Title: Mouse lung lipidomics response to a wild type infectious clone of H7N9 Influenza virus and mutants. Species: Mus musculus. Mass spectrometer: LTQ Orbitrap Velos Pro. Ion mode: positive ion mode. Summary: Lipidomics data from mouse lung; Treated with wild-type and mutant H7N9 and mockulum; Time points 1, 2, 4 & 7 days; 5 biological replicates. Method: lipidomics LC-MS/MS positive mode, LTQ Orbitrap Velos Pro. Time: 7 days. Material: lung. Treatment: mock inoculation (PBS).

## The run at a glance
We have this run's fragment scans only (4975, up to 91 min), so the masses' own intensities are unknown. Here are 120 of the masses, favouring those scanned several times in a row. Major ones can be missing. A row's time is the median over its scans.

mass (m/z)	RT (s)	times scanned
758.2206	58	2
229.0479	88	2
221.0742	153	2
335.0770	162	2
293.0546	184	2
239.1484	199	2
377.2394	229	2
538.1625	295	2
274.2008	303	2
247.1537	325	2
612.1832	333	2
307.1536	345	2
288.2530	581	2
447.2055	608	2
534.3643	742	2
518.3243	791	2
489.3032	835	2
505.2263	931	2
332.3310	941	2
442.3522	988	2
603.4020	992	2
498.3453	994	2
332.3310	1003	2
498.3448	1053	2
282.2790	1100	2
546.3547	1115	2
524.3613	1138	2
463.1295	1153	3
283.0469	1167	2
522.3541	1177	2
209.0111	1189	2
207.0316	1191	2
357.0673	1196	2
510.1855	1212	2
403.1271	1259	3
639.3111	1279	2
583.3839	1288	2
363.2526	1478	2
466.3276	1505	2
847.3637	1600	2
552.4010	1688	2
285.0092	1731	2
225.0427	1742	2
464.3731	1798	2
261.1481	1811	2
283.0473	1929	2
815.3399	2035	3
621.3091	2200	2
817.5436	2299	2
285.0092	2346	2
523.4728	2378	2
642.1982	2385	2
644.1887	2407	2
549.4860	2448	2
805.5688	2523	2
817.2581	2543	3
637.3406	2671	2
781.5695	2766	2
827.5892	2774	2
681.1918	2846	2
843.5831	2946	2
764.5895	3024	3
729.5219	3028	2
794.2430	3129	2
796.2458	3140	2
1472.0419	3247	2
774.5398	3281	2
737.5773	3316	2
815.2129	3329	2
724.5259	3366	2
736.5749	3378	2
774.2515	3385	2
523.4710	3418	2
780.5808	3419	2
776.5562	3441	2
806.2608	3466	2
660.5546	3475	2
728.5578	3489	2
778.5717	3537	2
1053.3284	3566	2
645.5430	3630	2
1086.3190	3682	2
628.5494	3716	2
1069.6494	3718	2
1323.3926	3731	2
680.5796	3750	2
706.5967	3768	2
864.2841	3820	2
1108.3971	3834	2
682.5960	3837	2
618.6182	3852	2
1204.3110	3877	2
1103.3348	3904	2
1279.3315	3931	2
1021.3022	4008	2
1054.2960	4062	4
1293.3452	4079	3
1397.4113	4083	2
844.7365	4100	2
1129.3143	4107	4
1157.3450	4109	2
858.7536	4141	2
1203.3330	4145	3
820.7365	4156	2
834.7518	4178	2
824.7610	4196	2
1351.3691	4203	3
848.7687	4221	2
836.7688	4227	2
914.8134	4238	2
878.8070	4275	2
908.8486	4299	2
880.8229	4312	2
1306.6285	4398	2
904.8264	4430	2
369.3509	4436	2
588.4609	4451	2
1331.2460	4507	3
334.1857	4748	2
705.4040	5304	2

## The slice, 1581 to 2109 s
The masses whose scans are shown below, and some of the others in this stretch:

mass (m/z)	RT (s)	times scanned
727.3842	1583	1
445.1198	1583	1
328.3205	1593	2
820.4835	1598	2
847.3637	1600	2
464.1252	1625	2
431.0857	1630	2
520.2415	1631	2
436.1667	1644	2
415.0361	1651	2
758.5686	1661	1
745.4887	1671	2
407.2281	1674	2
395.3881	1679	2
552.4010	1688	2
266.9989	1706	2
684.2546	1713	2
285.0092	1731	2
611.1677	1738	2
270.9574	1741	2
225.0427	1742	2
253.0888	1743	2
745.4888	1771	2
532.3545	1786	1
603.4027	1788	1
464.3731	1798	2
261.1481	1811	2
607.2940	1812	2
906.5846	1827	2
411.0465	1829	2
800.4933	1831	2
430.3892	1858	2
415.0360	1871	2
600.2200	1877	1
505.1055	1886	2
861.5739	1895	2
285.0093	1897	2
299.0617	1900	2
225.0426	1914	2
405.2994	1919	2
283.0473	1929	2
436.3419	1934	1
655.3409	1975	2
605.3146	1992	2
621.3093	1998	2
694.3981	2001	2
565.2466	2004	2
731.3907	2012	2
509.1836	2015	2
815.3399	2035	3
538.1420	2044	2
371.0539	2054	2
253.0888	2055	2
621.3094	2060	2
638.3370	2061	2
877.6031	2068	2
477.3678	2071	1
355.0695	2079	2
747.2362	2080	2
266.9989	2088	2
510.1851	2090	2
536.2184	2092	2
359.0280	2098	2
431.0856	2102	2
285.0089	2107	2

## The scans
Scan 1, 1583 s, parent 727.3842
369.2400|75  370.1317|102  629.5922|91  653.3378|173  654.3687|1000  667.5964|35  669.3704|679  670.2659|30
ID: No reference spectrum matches. Ranked ion formulas (unconfirmed): C32H59N2O16+ 0.09.

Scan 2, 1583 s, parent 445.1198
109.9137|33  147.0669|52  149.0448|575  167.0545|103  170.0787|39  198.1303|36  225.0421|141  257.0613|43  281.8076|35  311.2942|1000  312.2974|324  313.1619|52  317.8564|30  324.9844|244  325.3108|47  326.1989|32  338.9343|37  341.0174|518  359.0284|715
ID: Likely siloxane background ion.

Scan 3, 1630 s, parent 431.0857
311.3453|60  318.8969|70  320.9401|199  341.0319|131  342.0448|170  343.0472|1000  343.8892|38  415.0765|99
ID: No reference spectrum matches. Ranked ion formulas (unconfirmed): C15H19N4O9S+ 0.28.

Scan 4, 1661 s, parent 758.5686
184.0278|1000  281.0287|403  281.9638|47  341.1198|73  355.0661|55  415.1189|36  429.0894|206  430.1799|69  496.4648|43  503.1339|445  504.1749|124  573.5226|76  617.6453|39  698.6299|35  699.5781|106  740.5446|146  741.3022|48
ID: Tentative composition C42H81NO8P+.

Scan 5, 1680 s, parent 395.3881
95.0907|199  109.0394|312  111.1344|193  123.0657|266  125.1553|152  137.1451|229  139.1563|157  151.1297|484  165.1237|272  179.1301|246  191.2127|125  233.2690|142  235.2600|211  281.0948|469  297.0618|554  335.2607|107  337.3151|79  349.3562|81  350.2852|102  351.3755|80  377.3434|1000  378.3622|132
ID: Ion formula C26H51O2+; adduct and structure open. A better scan would help confirm this. Some main peaks are unassigned, so the spectrum may be mixed.

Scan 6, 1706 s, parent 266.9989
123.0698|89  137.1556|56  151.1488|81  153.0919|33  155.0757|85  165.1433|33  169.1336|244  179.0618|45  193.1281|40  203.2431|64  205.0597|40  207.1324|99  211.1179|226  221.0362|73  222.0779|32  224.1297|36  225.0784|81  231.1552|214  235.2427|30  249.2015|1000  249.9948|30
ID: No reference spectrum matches. No formula scored well.

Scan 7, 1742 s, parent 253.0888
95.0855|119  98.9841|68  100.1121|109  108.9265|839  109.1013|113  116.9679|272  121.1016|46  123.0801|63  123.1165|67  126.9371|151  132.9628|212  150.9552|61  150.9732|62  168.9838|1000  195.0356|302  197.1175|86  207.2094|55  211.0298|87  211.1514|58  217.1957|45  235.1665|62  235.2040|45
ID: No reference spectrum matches. No formula scored well. By mass alone: 123.1165 C9H15+, 109.1013 C8H13+, 95.0855 C7H11+.

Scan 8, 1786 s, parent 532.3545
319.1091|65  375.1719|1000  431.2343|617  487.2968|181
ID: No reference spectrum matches. Ranked ion formulas (unconfirmed): C31H51NO4P+ 0.20. Losses from the precursor: C2H7N to 487.2968.

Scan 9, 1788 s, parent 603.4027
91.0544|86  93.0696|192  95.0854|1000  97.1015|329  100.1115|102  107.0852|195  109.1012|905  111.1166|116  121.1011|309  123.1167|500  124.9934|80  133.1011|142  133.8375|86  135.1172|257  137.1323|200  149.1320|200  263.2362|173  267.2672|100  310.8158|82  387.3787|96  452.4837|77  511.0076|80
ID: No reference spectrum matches. No formula scored well. By mass alone: 149.1320 C11H17+, 137.1323 C10H17+, 135.1172 C10H15+, 133.1011 C10H13+, 123.1167 C9H15+, 121.1011 C9H13+, 111.1166 C8H15+, 109.1012 C8H13+, 107.0852 C8H11+, 100.1115 C6H14N+, 97.1015 C7H13+, 95.0854 C7H11+, 93.0696 C7H9+, 91.0544 C7H7+.

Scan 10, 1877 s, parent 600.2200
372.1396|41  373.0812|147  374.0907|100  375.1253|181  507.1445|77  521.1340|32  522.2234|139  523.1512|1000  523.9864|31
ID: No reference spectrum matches. Ranked ion formulas (unconfirmed): C26H38N3O11S+ 0.09.

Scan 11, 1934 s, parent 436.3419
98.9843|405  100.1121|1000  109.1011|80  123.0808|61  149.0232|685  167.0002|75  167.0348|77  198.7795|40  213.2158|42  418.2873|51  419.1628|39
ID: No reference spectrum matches. No formula scored well. By mass alone: 123.0808 C8H11O+, 109.1011 C8H13+, 100.1121 C6H14N+.

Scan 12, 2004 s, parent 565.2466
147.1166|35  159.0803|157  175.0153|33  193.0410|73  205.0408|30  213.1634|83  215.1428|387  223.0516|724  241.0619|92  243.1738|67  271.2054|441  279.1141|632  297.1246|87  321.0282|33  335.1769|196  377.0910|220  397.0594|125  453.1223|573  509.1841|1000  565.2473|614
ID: Tentative composition C29H43O7P2+.
Annotated peaks: m/z 565.2473 precursor | m/z 509.1841 C25H35O7P2+ | m/z 453.1223 C21H27O7P2+ | m/z 397.0594 C17H19O7P2+ | m/z 377.0910 C15H23O7P2+ | m/z 335.1769 C19H28O3P+ | m/z 297.1246 C15H22O4P+ | m/z 279.1141 C15H20O3P+ | m/z 271.2054 C19H27O+ | m/z 243.1738 C17H23O+ | m/z 241.0619 C11H14O4P+ | m/z 223.0516 C11H12O3P+ | m/z 215.1428 C15H19O+ | m/z 213.1634 C16H21+ | m/z 159.0803 C11H11O+

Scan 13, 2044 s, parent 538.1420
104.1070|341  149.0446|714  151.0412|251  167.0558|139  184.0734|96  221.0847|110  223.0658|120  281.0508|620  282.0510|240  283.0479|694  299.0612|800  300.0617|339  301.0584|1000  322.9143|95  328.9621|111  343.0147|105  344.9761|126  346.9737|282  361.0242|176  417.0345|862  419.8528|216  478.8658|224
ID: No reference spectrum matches. No formula scored well. By mass alone: 104.1070 C5H14NO+.

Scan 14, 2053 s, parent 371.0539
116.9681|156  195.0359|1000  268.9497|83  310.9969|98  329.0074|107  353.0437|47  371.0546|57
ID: Likely metal adduct ion.

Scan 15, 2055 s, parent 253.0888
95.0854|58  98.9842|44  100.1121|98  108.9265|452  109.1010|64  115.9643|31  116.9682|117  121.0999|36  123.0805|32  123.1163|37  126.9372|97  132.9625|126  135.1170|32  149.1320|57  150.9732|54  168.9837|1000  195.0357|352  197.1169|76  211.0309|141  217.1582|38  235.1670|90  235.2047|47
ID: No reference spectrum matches. No formula scored well. By mass alone: 149.1320 C11H17+, 109.1010 C8H13+, 95.0854 C7H11+.

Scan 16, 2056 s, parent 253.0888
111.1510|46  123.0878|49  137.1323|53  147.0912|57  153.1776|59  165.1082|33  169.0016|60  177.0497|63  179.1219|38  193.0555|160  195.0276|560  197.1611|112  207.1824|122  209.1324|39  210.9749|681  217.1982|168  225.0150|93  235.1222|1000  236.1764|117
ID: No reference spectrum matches. No formula scored well.

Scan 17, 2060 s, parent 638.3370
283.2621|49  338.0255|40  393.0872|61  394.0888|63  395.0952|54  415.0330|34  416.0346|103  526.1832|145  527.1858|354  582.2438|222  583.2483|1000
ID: Tentative composition C33H54NO7P2+. This ion alone may not settle the call. Some main peaks are unassigned, so the spectrum may be mixed.

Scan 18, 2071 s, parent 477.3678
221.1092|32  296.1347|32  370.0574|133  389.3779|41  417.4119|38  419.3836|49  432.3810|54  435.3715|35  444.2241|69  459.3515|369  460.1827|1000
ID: Tentative composition C28H49N2O4+. A better scan would help confirm this. Some main peaks are unassigned, so the spectrum may be mixed.

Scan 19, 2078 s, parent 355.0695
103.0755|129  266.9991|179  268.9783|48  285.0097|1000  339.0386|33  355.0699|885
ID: Likely siloxane background ion.

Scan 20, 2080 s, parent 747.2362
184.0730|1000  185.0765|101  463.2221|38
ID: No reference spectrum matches. Ranked ion formulas (unconfirmed): C36H40N2NaO14+ 0.08.

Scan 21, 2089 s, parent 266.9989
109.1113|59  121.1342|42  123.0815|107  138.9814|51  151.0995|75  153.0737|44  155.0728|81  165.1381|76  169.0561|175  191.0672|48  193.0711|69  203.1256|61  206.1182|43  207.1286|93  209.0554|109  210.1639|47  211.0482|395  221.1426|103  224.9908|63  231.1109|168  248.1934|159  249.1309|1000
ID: Likely inorganic or metal-containing ion. A better scan would help confirm this.

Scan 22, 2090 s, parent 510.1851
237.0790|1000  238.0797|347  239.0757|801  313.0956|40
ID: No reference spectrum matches. Ranked ion formulas (unconfirmed): C26H28N3O8+ 0.12.

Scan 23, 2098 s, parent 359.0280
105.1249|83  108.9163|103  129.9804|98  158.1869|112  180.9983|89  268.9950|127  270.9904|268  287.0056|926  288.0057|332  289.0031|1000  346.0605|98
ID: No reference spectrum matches. Ranked ion formulas (unconfirmed): C11H11N4O8S+ 0.26.

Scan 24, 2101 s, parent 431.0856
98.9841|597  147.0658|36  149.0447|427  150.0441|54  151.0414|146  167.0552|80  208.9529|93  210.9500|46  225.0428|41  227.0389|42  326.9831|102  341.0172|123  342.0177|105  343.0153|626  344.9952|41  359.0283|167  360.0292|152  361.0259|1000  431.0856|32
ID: Likely metal adduct ion.

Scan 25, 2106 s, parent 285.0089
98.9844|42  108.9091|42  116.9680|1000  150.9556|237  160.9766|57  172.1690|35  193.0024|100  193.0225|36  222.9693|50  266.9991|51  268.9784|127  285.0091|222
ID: Likely inorganic or metal-containing ion.

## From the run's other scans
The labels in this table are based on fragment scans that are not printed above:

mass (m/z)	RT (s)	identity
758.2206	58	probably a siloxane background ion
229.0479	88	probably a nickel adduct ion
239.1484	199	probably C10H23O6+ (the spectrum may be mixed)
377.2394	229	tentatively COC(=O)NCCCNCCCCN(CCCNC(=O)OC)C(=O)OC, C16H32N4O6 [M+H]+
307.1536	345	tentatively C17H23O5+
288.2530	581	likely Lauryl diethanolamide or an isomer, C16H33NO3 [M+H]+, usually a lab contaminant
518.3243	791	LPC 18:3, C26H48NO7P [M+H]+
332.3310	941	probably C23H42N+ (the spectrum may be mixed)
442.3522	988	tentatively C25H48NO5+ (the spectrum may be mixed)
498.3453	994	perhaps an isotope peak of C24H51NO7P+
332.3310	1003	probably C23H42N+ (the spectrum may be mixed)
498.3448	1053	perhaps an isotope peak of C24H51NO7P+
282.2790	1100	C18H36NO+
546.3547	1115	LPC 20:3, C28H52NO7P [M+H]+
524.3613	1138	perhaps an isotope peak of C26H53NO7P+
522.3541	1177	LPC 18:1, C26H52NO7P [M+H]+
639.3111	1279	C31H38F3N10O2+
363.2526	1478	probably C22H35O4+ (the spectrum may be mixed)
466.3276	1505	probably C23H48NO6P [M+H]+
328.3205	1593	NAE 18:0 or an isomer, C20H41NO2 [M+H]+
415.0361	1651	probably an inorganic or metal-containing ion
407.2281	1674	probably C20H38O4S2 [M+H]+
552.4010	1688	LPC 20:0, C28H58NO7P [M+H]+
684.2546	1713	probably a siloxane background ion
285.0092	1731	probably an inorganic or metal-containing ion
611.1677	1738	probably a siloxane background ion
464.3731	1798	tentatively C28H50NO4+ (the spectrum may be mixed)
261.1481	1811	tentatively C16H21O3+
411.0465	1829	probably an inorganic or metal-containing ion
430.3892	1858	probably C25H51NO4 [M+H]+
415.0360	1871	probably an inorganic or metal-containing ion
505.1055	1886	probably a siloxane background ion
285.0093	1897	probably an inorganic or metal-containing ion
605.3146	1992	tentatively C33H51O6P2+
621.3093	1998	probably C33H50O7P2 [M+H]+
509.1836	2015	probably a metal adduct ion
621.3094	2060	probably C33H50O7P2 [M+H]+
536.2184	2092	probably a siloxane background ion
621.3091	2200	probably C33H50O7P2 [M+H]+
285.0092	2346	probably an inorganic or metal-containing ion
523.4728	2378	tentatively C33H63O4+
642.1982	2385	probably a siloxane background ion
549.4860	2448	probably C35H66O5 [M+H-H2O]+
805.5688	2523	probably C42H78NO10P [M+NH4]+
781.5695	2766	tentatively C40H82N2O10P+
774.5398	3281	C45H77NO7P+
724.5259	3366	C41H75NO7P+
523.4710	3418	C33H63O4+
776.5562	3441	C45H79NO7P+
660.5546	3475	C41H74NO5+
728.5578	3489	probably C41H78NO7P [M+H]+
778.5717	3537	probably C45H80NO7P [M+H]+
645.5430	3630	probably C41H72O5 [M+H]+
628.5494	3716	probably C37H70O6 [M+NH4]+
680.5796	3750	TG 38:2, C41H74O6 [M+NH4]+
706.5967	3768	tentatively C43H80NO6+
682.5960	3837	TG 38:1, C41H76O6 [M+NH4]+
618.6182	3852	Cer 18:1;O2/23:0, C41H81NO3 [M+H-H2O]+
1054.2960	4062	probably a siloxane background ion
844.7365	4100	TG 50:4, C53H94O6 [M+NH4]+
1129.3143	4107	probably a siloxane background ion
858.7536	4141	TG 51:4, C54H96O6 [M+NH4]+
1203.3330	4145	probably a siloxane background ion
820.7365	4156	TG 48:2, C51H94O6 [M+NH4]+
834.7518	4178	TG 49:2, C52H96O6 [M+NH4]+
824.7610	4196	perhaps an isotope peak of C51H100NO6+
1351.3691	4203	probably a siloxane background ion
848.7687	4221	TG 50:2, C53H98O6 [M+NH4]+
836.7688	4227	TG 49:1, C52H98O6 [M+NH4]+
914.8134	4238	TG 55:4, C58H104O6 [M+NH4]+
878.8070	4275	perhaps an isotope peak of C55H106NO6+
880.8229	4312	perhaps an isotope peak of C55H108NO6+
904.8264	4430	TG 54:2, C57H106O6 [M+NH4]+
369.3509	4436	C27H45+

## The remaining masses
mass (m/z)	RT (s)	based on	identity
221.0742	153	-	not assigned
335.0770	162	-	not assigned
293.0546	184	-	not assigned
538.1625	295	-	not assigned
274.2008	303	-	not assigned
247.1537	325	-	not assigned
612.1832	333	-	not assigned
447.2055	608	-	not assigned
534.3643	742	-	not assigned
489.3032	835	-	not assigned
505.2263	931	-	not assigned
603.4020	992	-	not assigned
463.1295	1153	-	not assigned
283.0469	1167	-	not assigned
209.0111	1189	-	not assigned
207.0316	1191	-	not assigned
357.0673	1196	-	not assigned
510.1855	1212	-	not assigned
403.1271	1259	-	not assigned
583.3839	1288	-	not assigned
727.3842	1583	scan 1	not assigned
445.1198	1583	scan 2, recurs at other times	probably a siloxane background ion (perhaps background, or a peak's tail)
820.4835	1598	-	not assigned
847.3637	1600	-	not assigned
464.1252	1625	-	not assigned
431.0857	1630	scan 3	not assigned
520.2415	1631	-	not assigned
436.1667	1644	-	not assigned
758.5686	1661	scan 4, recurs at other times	tentatively C42H81NO8P+ (perhaps background, or a peak's tail)
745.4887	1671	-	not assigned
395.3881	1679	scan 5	probably C26H51O2+ (the spectrum may be mixed)
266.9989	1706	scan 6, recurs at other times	not assigned (perhaps background, or a peak's tail)
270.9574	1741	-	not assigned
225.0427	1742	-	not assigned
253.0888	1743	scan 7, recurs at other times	not assigned (perhaps background, or a peak's tail)
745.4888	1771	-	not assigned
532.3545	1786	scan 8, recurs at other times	not assigned (perhaps background, or a peak's tail)
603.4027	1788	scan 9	not assigned
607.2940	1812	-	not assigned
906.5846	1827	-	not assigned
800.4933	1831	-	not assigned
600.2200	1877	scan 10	not assigned
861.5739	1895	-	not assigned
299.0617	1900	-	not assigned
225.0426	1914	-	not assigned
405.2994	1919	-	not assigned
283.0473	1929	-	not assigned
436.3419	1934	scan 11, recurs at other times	not assigned (perhaps background, or a peak's tail)
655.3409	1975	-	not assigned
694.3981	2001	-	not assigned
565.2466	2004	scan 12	tentatively C29H43O7P2+
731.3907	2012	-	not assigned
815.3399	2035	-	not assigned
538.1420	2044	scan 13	not assigned
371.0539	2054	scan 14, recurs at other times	probably a metal adduct ion (perhaps background, or a peak's tail)
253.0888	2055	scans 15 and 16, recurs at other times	not assigned (perhaps background, or a peak's tail)
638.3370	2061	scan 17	tentatively C33H54NO7P2+ (the spectrum may be mixed)
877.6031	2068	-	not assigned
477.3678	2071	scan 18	tentatively C28H49N2O4+ (the spectrum may be mixed)
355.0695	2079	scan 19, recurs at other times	probably a siloxane background ion (perhaps background, or a peak's tail)
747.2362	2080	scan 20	not assigned
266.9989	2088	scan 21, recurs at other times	probably an inorganic or metal-containing ion (perhaps background, or a peak's tail)
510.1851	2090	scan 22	not assigned
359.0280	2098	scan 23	not assigned
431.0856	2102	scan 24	probably a metal adduct ion
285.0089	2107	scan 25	probably an inorganic or metal-containing ion
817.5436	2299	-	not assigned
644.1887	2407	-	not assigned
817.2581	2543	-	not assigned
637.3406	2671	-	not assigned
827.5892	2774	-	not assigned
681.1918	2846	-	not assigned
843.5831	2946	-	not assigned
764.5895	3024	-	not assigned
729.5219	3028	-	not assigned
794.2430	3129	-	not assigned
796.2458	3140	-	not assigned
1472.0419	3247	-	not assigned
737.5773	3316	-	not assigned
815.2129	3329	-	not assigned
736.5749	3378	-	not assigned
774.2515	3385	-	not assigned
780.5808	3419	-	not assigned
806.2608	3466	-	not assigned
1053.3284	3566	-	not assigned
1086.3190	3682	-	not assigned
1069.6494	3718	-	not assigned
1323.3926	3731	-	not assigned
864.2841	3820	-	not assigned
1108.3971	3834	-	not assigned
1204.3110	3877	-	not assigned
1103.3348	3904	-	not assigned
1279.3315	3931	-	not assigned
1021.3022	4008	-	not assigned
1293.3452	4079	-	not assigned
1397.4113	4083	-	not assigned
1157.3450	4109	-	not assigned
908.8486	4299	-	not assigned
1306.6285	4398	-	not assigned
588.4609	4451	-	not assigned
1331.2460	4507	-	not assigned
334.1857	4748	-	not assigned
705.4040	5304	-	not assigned